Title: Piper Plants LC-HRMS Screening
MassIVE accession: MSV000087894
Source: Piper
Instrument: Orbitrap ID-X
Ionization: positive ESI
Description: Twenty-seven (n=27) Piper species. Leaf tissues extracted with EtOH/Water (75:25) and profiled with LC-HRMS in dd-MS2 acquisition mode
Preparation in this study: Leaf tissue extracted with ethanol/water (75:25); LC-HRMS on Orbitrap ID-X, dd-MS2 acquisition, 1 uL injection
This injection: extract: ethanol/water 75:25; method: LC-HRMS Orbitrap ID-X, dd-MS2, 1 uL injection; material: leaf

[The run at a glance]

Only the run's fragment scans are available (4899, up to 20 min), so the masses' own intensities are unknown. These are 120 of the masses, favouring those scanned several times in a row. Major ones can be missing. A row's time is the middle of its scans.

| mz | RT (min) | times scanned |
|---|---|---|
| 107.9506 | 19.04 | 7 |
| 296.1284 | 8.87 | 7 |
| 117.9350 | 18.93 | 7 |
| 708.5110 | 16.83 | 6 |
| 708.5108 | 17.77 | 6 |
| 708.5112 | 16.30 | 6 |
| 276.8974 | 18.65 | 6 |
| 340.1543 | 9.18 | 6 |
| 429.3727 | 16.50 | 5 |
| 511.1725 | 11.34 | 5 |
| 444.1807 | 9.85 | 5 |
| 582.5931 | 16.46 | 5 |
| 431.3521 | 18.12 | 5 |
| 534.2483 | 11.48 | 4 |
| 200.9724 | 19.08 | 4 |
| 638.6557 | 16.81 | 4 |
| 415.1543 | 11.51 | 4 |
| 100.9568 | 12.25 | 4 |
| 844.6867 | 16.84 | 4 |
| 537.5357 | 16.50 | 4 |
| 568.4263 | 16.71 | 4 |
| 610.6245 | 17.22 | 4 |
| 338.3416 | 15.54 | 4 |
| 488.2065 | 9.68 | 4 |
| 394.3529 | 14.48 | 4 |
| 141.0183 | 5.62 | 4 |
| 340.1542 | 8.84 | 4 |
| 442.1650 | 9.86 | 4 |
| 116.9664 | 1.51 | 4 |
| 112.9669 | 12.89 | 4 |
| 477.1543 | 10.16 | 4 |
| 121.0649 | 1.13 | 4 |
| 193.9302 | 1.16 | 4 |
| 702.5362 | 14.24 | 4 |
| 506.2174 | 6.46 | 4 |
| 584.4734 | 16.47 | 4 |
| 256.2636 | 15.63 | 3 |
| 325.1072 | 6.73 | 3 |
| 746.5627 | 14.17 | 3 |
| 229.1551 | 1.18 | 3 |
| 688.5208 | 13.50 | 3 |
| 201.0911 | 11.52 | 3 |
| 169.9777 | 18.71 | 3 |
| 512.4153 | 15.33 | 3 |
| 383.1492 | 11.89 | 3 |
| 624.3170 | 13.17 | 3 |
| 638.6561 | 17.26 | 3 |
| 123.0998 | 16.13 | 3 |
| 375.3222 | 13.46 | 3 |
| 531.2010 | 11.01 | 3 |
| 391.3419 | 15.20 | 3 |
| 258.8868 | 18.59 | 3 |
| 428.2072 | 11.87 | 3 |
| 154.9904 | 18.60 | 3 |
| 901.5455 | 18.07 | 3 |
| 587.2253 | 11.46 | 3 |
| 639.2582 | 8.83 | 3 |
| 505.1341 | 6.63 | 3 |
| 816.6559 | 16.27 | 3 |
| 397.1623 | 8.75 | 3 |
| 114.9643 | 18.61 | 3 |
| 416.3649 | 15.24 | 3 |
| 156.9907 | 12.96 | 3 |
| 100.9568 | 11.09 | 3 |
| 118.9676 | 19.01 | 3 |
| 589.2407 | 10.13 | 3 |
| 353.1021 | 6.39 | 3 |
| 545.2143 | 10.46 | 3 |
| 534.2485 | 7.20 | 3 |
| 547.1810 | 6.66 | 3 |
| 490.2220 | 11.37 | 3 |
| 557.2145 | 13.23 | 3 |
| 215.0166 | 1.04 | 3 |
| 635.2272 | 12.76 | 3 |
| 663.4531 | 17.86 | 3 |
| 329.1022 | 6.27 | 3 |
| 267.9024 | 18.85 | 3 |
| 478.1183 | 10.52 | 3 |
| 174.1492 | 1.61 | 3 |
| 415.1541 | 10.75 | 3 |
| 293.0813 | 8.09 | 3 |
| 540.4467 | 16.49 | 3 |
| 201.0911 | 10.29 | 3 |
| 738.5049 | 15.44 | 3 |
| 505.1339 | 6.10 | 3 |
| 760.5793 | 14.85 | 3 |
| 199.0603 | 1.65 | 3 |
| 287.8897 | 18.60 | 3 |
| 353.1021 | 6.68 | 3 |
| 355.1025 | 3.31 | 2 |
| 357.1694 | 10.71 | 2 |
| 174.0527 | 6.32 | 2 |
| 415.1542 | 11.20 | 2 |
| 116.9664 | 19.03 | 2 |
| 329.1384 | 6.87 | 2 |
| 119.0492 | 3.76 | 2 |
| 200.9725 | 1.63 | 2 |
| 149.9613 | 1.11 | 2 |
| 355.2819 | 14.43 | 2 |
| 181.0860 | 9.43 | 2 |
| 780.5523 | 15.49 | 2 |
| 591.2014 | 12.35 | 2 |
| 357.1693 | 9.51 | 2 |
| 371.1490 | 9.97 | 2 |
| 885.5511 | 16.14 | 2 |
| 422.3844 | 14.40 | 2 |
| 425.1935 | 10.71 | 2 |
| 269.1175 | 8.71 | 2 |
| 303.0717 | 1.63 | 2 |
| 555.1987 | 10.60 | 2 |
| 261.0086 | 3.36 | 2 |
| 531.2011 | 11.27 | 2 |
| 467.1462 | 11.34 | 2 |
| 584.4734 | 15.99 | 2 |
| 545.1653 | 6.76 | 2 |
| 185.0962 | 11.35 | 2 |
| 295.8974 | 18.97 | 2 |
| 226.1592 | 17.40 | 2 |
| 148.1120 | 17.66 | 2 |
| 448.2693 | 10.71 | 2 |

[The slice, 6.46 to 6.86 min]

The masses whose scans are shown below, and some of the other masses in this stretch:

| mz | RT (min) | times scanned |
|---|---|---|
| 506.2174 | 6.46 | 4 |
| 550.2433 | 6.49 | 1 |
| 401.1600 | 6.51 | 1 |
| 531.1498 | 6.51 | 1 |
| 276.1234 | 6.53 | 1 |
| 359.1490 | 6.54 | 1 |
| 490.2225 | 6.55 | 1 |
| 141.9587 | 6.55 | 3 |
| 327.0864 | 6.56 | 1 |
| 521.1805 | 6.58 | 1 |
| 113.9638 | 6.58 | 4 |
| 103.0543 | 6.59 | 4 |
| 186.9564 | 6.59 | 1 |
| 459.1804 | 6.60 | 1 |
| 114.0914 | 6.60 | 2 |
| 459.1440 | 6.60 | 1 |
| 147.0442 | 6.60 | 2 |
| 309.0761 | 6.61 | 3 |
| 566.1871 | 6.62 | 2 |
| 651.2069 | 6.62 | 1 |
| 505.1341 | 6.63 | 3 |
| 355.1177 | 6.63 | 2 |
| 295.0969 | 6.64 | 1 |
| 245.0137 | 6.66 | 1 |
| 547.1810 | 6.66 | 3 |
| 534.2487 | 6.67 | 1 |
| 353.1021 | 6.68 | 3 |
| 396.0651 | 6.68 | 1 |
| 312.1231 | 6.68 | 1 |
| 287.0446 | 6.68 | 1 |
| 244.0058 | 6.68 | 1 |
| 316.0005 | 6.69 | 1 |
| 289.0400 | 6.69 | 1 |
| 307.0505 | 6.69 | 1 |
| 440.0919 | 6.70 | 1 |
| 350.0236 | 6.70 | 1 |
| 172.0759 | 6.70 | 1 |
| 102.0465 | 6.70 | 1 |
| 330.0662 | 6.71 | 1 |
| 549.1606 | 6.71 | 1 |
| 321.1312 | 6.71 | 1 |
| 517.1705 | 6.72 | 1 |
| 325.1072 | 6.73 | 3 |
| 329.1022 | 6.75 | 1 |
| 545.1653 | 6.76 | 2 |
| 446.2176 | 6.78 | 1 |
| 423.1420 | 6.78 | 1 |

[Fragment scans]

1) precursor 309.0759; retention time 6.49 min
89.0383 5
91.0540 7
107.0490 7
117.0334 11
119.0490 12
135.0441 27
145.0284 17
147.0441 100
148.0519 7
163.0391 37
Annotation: Composition C18H13O5+; not identified further.
Peak assignments:
m/z 163.0391 C9H7O3+
m/z 147.0441 C9H7O2+
m/z 145.0284 C9H5O2+
m/z 135.0441 C8H7O2+
m/z 119.0490 C8H7O+
m/z 117.0334 C8H5O+
m/z 107.0490 C7H7O+
m/z 91.0540 C7H7+
m/z 89.0383 C7H5+

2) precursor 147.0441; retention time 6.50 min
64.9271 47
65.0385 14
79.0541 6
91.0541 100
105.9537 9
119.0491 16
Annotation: Composition C9H7O2+; not identified further.
Peak assignments:
m/z 119.0491 C8H7O+
m/z 91.0541 C7H7+
m/z 65.0385 C5H5+

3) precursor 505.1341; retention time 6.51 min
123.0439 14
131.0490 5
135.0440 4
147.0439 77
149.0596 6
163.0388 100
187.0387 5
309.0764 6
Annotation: Likely formula C24H24O12 ([M+H]+, ion C24H25O12+).
Peak assignments:
m/z 309.0764 C18H13O5+
m/z 187.0387 C11H7O3+
m/z 163.0388 C9H7O3+
m/z 149.0596 C9H9O2+
m/z 147.0439 C9H7O2+
m/z 135.0440 C8H7O2+
m/z 131.0490 C9H7O+
m/z 123.0439 C7H7O2+

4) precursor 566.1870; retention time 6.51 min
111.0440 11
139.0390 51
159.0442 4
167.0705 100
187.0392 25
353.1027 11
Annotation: Composition C26H32NO13+; not identified further.
Peak assignments:
m/z 353.1027 C20H17O6+
m/z 187.0392 C11H7O3+
m/z 167.0705 C9H11O3+
m/z 159.0442 C10H7O2+
m/z 139.0390 C7H7O3+
m/z 111.0440 C6H7O2+

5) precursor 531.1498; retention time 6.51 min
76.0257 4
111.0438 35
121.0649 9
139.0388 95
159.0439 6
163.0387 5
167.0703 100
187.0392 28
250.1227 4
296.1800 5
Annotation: Ion formula probably C26H27O12+.
Peak assignments:
m/z 187.0392 C11H7O3+
m/z 167.0703 C9H11O3+
m/z 163.0387 C9H7O3+
m/z 159.0439 C10H7O2+
m/z 139.0388 C7H7O3+
m/z 121.0649 C8H9O+
m/z 111.0438 C6H7O2+

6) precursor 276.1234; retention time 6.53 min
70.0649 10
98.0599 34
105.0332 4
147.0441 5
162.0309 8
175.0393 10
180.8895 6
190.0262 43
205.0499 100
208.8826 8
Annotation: Likely formula C15H17NO4 ([M+H]+, ion C15H18NO4+).
Chance of each structure for C15H17NO4 [M+H]+:
COc1cc2c(cc1C=CC(=O)N1CCCC1)OCO2 49%
COc1cc(C=CC(=O)N2CCCC2)cc2c1OCO2 5%
not listed 46%
Peak assignments:
m/z 205.0499 C11H9O4+
m/z 190.0262 C10H6O4+•
m/z 175.0393 C10H7O3+
m/z 147.0441 C9H7O2+
m/z 105.0332 C7H5O+
m/z 98.0599 C5H8NO+
m/z 70.0649 C4H8N+

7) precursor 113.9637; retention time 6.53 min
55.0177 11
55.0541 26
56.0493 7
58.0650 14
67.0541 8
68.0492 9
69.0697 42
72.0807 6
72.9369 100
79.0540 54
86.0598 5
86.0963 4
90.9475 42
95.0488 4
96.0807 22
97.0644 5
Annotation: Probably not a sample metabolite as such: iron adduct ion, FeC2H4NO+. This scan alone may not settle the call.

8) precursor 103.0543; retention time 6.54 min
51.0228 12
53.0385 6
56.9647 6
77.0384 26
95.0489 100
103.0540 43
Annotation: Composition C8H7+; not identified further. Some main peaks are unassigned, so the spectrum may be mixed.

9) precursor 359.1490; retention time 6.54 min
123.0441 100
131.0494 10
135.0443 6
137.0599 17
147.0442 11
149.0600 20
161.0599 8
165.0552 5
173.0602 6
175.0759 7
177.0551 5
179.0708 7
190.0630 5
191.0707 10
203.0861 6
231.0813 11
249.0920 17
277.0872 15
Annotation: Composition C20H23O6+; not identified further.
Peak assignments:
m/z 191.0707 C11H11O3+
m/z 179.0708 C10H11O3+
m/z 177.0551 C10H9O3+
m/z 175.0759 C11H11O2+
m/z 173.0602 C11H9O2+
m/z 165.0552 C9H9O3+
m/z 161.0599 C10H9O2+
m/z 149.0600 C9H9O2+
m/z 147.0442 C9H7O2+
m/z 137.0599 C8H9O2+
m/z 135.0443 C8H7O2+
m/z 131.0494 C9H7O+
m/z 123.0441 C7H7O2+

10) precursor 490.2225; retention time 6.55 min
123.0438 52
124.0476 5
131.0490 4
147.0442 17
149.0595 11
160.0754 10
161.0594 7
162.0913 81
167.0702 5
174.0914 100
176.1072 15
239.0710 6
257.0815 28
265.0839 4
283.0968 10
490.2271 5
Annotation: Low-mass fragments fit 167.0702 C9H11O3+, 123.0438 C7H7O2+. No confident formula. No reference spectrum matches.

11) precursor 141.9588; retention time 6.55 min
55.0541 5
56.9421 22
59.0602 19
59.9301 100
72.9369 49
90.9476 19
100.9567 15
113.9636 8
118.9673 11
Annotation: Reads as inorganic or metal-containing ion.

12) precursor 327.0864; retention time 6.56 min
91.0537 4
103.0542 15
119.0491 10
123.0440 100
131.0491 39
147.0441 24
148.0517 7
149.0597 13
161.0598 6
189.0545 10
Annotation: Composition C18H15O6+; not identified further.
Peak assignments:
m/z 189.0545 C11H9O3+
m/z 161.0598 C10H9O2+
m/z 149.0597 C9H9O2+
m/z 147.0441 C9H7O2+
m/z 131.0491 C9H7O+
m/z 123.0440 C7H7O2+
m/z 119.0491 C8H7O+
m/z 103.0542 C8H7+
m/z 91.0537 C7H7+

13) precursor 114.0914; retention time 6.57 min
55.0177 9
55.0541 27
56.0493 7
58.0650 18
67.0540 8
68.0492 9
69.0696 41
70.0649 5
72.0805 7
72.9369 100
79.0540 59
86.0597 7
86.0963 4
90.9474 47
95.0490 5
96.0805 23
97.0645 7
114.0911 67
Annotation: Likely formula C6H11NO ([M+H]+, ion C6H12NO+).
Chance of each structure:
Caprolactam, OC1=NCCCCC1 as [M+H]+ 12%
Aminocaproic acid, NCCCCCC(=O)O as [M+H-H2O]+ 4%
Leucine, CC(C)CC(N)C(=O)O as [M+H-H2O]+ 4%
3-iminohexan-2-one, CCCC(=N)C(C)=O as [M+H]+ 3%
not listed 77%
Peak assignments:
m/z 114.0911 C6H12NO+ (precursor)
m/z 97.0645 C6H9O+
m/z 96.0805 C6H10N+
m/z 86.0963 C5H12N+
m/z 86.0597 C4H8NO+
m/z 79.0540 C6H7+
m/z 72.0805 C4H10N+
m/z 70.0649 C4H8N+
m/z 69.0696 C5H9+
m/z 68.0492 C4H6N+
m/z 67.0540 C5H7+
m/z 58.0650 C3H8N+
m/z 56.0493 C3H6N+
m/z 55.0541 C4H7+
m/z 55.0177 C3H3O+

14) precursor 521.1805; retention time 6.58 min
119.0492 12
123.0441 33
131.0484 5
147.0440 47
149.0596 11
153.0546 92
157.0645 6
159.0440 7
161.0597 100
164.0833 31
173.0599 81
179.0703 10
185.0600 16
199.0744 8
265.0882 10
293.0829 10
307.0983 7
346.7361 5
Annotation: Low-mass fragments fit 153.0546 C8H9O3+, 123.0441 C7H7O2+. No confident formula. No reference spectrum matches.

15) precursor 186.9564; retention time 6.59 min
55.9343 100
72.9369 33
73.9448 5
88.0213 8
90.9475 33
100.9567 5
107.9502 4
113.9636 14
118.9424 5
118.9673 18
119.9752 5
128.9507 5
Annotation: Reads as inorganic or metal-containing ion.

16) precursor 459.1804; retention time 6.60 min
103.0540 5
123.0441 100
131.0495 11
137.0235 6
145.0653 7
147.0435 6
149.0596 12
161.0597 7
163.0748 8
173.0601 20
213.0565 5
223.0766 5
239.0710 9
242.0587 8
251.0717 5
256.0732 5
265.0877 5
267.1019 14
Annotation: Ion formula probably C28H27O6+.
Peak assignments:
m/z 267.1019 C17H15O3+
m/z 173.0601 C11H9O2+
m/z 163.0748 C10H11O2+
m/z 161.0597 C10H9O2+
m/z 149.0596 C9H9O2+
m/z 147.0435 C9H7O2+
m/z 145.0653 C10H9O+
m/z 137.0235 C7H5O3+
m/z 131.0495 C9H7O+
m/z 123.0441 C7H7O2+
m/z 103.0540 C8H7+

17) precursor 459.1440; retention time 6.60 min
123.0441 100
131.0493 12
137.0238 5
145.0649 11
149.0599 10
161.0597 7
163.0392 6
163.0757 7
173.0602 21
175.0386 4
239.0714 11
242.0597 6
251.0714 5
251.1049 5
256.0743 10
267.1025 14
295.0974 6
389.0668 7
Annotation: Ion formula probably C27H23O7+.
Peak assignments:
m/z 175.0386 C10H7O3+
m/z 173.0602 C11H9O2+
m/z 163.0757 C10H11O2+
m/z 163.0392 C9H7O3+
m/z 161.0597 C10H9O2+
m/z 149.0599 C9H9O2+
m/z 145.0649 C10H9O+
m/z 137.0238 C7H5O3+
m/z 131.0493 C9H7O+
m/z 123.0441 C7H7O2+

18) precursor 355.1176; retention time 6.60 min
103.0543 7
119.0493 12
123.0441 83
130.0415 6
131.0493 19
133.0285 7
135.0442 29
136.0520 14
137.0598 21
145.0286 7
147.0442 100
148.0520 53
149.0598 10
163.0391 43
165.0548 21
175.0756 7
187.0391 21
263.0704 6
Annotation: Likely formula C20H18O6 ([M+H]+, ion C20H19O6+).
Peak assignments:
m/z 263.0704 C17H11O3+
m/z 187.0391 C11H7O3+
m/z 175.0756 C11H11O2+
m/z 165.0548 C9H9O3+
m/z 163.0391 C9H7O3+
m/z 149.0598 C9H9O2+
m/z 148.0520 C9H8O2+•
m/z 147.0442 C9H7O2+
m/z 145.0286 C9H5O2+
m/z 137.0598 C8H9O2+
m/z 136.0520 C8H8O2+•
m/z 135.0442 C8H7O2+
m/z 133.0285 C8H5O2+
m/z 131.0493 C9H7O+
m/z 123.0441 C7H7O2+
m/z 119.0493 C8H7O+
m/z 103.0543 C8H7+

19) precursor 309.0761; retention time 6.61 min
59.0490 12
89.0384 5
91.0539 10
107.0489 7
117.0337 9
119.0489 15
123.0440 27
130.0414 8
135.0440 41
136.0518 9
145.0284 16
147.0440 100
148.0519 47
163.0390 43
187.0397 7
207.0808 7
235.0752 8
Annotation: Composition C18H13O5+; not identified further.
Peak assignments:
m/z 235.0752 C16H11O2+
m/z 207.0808 C15H11O+
m/z 187.0397 C11H7O3+
m/z 163.0390 C9H7O3+
m/z 148.0519 C9H8O2+•
m/z 147.0440 C9H7O2+
m/z 145.0284 C9H5O2+
m/z 135.0440 C8H7O2+
m/z 123.0440 C7H7O2+
m/z 119.0489 C8H7O+
m/z 117.0337 C8H5O+
m/z 107.0489 C7H7O+
m/z 91.0539 C7H7+
m/z 89.0384 C7H5+

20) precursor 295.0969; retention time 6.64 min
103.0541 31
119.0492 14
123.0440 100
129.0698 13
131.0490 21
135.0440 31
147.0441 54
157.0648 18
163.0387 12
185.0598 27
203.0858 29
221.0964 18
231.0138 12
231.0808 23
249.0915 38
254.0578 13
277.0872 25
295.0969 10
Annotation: Composition C18H15O4+; not identified further.
Peak assignments:
m/z 295.0969 C18H15O4+ (precursor)
m/z 254.0578 C15H10O4+•
m/z 249.0915 C17H13O2+
m/z 231.0808 C17H11O+
m/z 221.0964 C16H13O+
m/z 203.0858 C16H11+
m/z 185.0598 C12H9O2+
m/z 163.0387 C9H7O3+
m/z 157.0648 C11H9O+
m/z 147.0441 C9H7O2+
m/z 135.0440 C8H7O2+
m/z 131.0490 C9H7O+
m/z 129.0698 C10H9+
m/z 123.0440 C7H7O2+
m/z 119.0492 C8H7O+
m/z 103.0541 C8H7+

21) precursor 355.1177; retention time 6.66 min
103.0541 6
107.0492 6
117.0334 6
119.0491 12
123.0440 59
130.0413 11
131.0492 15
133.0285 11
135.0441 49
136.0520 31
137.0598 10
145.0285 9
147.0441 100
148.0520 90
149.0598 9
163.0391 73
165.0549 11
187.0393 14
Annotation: Likely formula C20H18O6 ([M+H]+, ion C20H19O6+).
Peak assignments:
m/z 187.0393 C11H7O3+
m/z 165.0549 C9H9O3+
m/z 163.0391 C9H7O3+
m/z 149.0598 C9H9O2+
m/z 148.0520 C9H8O2+•
m/z 147.0441 C9H7O2+
m/z 145.0285 C9H5O2+
m/z 137.0598 C8H9O2+
m/z 136.0520 C8H8O2+•
m/z 135.0441 C8H7O2+
m/z 133.0285 C8H5O2+
m/z 131.0492 C9H7O+
m/z 130.0413 C9H6O+•
m/z 123.0440 C7H7O2+
m/z 119.0491 C8H7O+
m/z 117.0334 C8H5O+
m/z 107.0492 C7H7O+
m/z 103.0541 C8H7+

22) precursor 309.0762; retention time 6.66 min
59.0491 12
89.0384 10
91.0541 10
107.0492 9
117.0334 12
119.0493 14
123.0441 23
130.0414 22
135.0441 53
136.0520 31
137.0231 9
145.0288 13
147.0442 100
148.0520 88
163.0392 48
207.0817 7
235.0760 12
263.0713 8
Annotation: Composition C18H13O5+; not identified further.
Peak assignments:
m/z 235.0760 C16H11O2+
m/z 163.0392 C9H7O3+
m/z 148.0520 C9H8O2+•
m/z 147.0442 C9H7O2+
m/z 145.0288 C9H5O2+
m/z 137.0231 C7H5O3+
m/z 136.0520 C8H8O2+•
m/z 135.0441 C8H7O2+
m/z 130.0414 C9H6O+•
m/z 123.0441 C7H7O2+
m/z 119.0493 C8H7O+
m/z 117.0334 C8H5O+
m/z 107.0492 C7H7O+
m/z 91.0541 C7H7+
m/z 89.0384 C7H5+

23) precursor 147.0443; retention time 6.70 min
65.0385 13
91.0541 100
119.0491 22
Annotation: Composition C9H7O2+; not identified further.
Peak assignments:
m/z 119.0491 C8H7O+
m/z 91.0541 C7H7+
m/z 65.0385 C5H5+

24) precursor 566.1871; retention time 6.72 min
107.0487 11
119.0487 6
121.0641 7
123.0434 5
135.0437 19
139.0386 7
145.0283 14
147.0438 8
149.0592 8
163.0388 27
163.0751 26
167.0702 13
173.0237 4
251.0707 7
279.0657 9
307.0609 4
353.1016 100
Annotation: Likely formula C26H28O13 ([M+NH4]+, ion C26H32NO13+).
Peak assignments:
m/z 353.1016 C20H17O6+
m/z 279.0657 C17H11O4+
m/z 251.0707 C16H11O3+
m/z 167.0702 C9H11O3+
m/z 163.0751 C10H11O2+
m/z 163.0388 C9H7O3+
m/z 149.0592 C9H9O2+
m/z 147.0438 C9H7O2+
m/z 145.0283 C9H5O2+
m/z 139.0386 C7H7O3+
m/z 135.0437 C8H7O2+
m/z 123.0434 C7H7O2+
m/z 121.0641 C8H9O+
m/z 119.0487 C8H7O+
m/z 107.0487 C7H7O+

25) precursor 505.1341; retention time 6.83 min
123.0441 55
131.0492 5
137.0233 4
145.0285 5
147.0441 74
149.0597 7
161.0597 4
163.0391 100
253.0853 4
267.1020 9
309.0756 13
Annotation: Likely formula C24H24O12 ([M+H]+, ion C24H25O12+).
Peak assignments:
m/z 309.0756 C18H13O5+
m/z 267.1020 C17H15O3+
m/z 253.0853 C16H13O3+
m/z 163.0391 C9H7O3+
m/z 161.0597 C10H9O2+
m/z 149.0597 C9H9O2+
m/z 147.0441 C9H7O2+
m/z 145.0285 C9H5O2+
m/z 137.0233 C7H5O3+
m/z 131.0492 C9H7O+
m/z 123.0441 C7H7O2+

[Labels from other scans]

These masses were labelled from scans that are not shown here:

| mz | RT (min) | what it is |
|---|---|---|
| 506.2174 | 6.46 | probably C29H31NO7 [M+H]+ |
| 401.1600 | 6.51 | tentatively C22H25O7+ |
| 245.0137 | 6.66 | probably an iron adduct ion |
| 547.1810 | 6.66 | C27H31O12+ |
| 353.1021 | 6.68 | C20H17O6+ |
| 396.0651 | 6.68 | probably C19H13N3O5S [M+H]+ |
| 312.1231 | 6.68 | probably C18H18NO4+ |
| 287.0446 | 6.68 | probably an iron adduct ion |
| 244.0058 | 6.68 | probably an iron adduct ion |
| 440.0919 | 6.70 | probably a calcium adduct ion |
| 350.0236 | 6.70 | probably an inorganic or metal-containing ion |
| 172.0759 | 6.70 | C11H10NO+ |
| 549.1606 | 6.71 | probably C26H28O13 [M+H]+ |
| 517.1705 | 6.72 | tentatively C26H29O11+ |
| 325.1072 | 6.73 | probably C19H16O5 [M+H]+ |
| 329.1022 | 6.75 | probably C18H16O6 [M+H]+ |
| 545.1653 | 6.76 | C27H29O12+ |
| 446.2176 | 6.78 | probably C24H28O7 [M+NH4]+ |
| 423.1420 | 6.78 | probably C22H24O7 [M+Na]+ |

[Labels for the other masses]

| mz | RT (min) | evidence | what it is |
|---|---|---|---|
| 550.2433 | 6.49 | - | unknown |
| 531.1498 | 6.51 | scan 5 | tentatively C26H27O12+ |
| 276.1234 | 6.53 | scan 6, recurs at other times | probably C15H17NO4 [M+H]+ (perhaps background, or a peak's tail) |
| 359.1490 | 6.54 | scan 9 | C20H23O6+ |
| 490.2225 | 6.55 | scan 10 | unknown |
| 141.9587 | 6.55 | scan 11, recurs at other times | probably an inorganic or metal-containing ion (perhaps background, or a peak's tail) |
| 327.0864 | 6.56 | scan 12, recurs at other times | C18H15O6+ (perhaps background, or a peak's tail) |
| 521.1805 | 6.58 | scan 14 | unknown |
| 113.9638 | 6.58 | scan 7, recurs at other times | probably an iron adduct ion (perhaps background, or a peak's tail) |
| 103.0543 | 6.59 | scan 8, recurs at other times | probably C8H7+ (the spectrum may be mixed) (perhaps background, or a peak's tail) |
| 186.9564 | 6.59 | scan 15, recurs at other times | probably an inorganic or metal-containing ion (perhaps background, or a peak's tail) |
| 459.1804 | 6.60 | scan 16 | tentatively C28H27O6+ |
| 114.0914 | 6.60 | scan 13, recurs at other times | probably C6H11NO [M+H]+ (perhaps background, or a peak's tail) |
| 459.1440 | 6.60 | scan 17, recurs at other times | tentatively C27H23O7+ (perhaps background, or a peak's tail) |
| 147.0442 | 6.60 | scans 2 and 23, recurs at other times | C9H7O2+ (perhaps background, or a peak's tail) |
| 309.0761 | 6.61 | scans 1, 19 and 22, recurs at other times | C18H13O5+ (perhaps background, or a peak's tail) |
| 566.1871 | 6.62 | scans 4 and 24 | probably C26H28O13 [M+NH4]+ |
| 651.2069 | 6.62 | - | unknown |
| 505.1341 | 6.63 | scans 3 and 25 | probably C24H24O12 [M+H]+ |
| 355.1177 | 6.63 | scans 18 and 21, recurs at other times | probably C20H18O6 [M+H]+ (perhaps background, or a peak's tail) |
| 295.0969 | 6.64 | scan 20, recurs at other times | C18H15O4+ (perhaps background, or a peak's tail) |
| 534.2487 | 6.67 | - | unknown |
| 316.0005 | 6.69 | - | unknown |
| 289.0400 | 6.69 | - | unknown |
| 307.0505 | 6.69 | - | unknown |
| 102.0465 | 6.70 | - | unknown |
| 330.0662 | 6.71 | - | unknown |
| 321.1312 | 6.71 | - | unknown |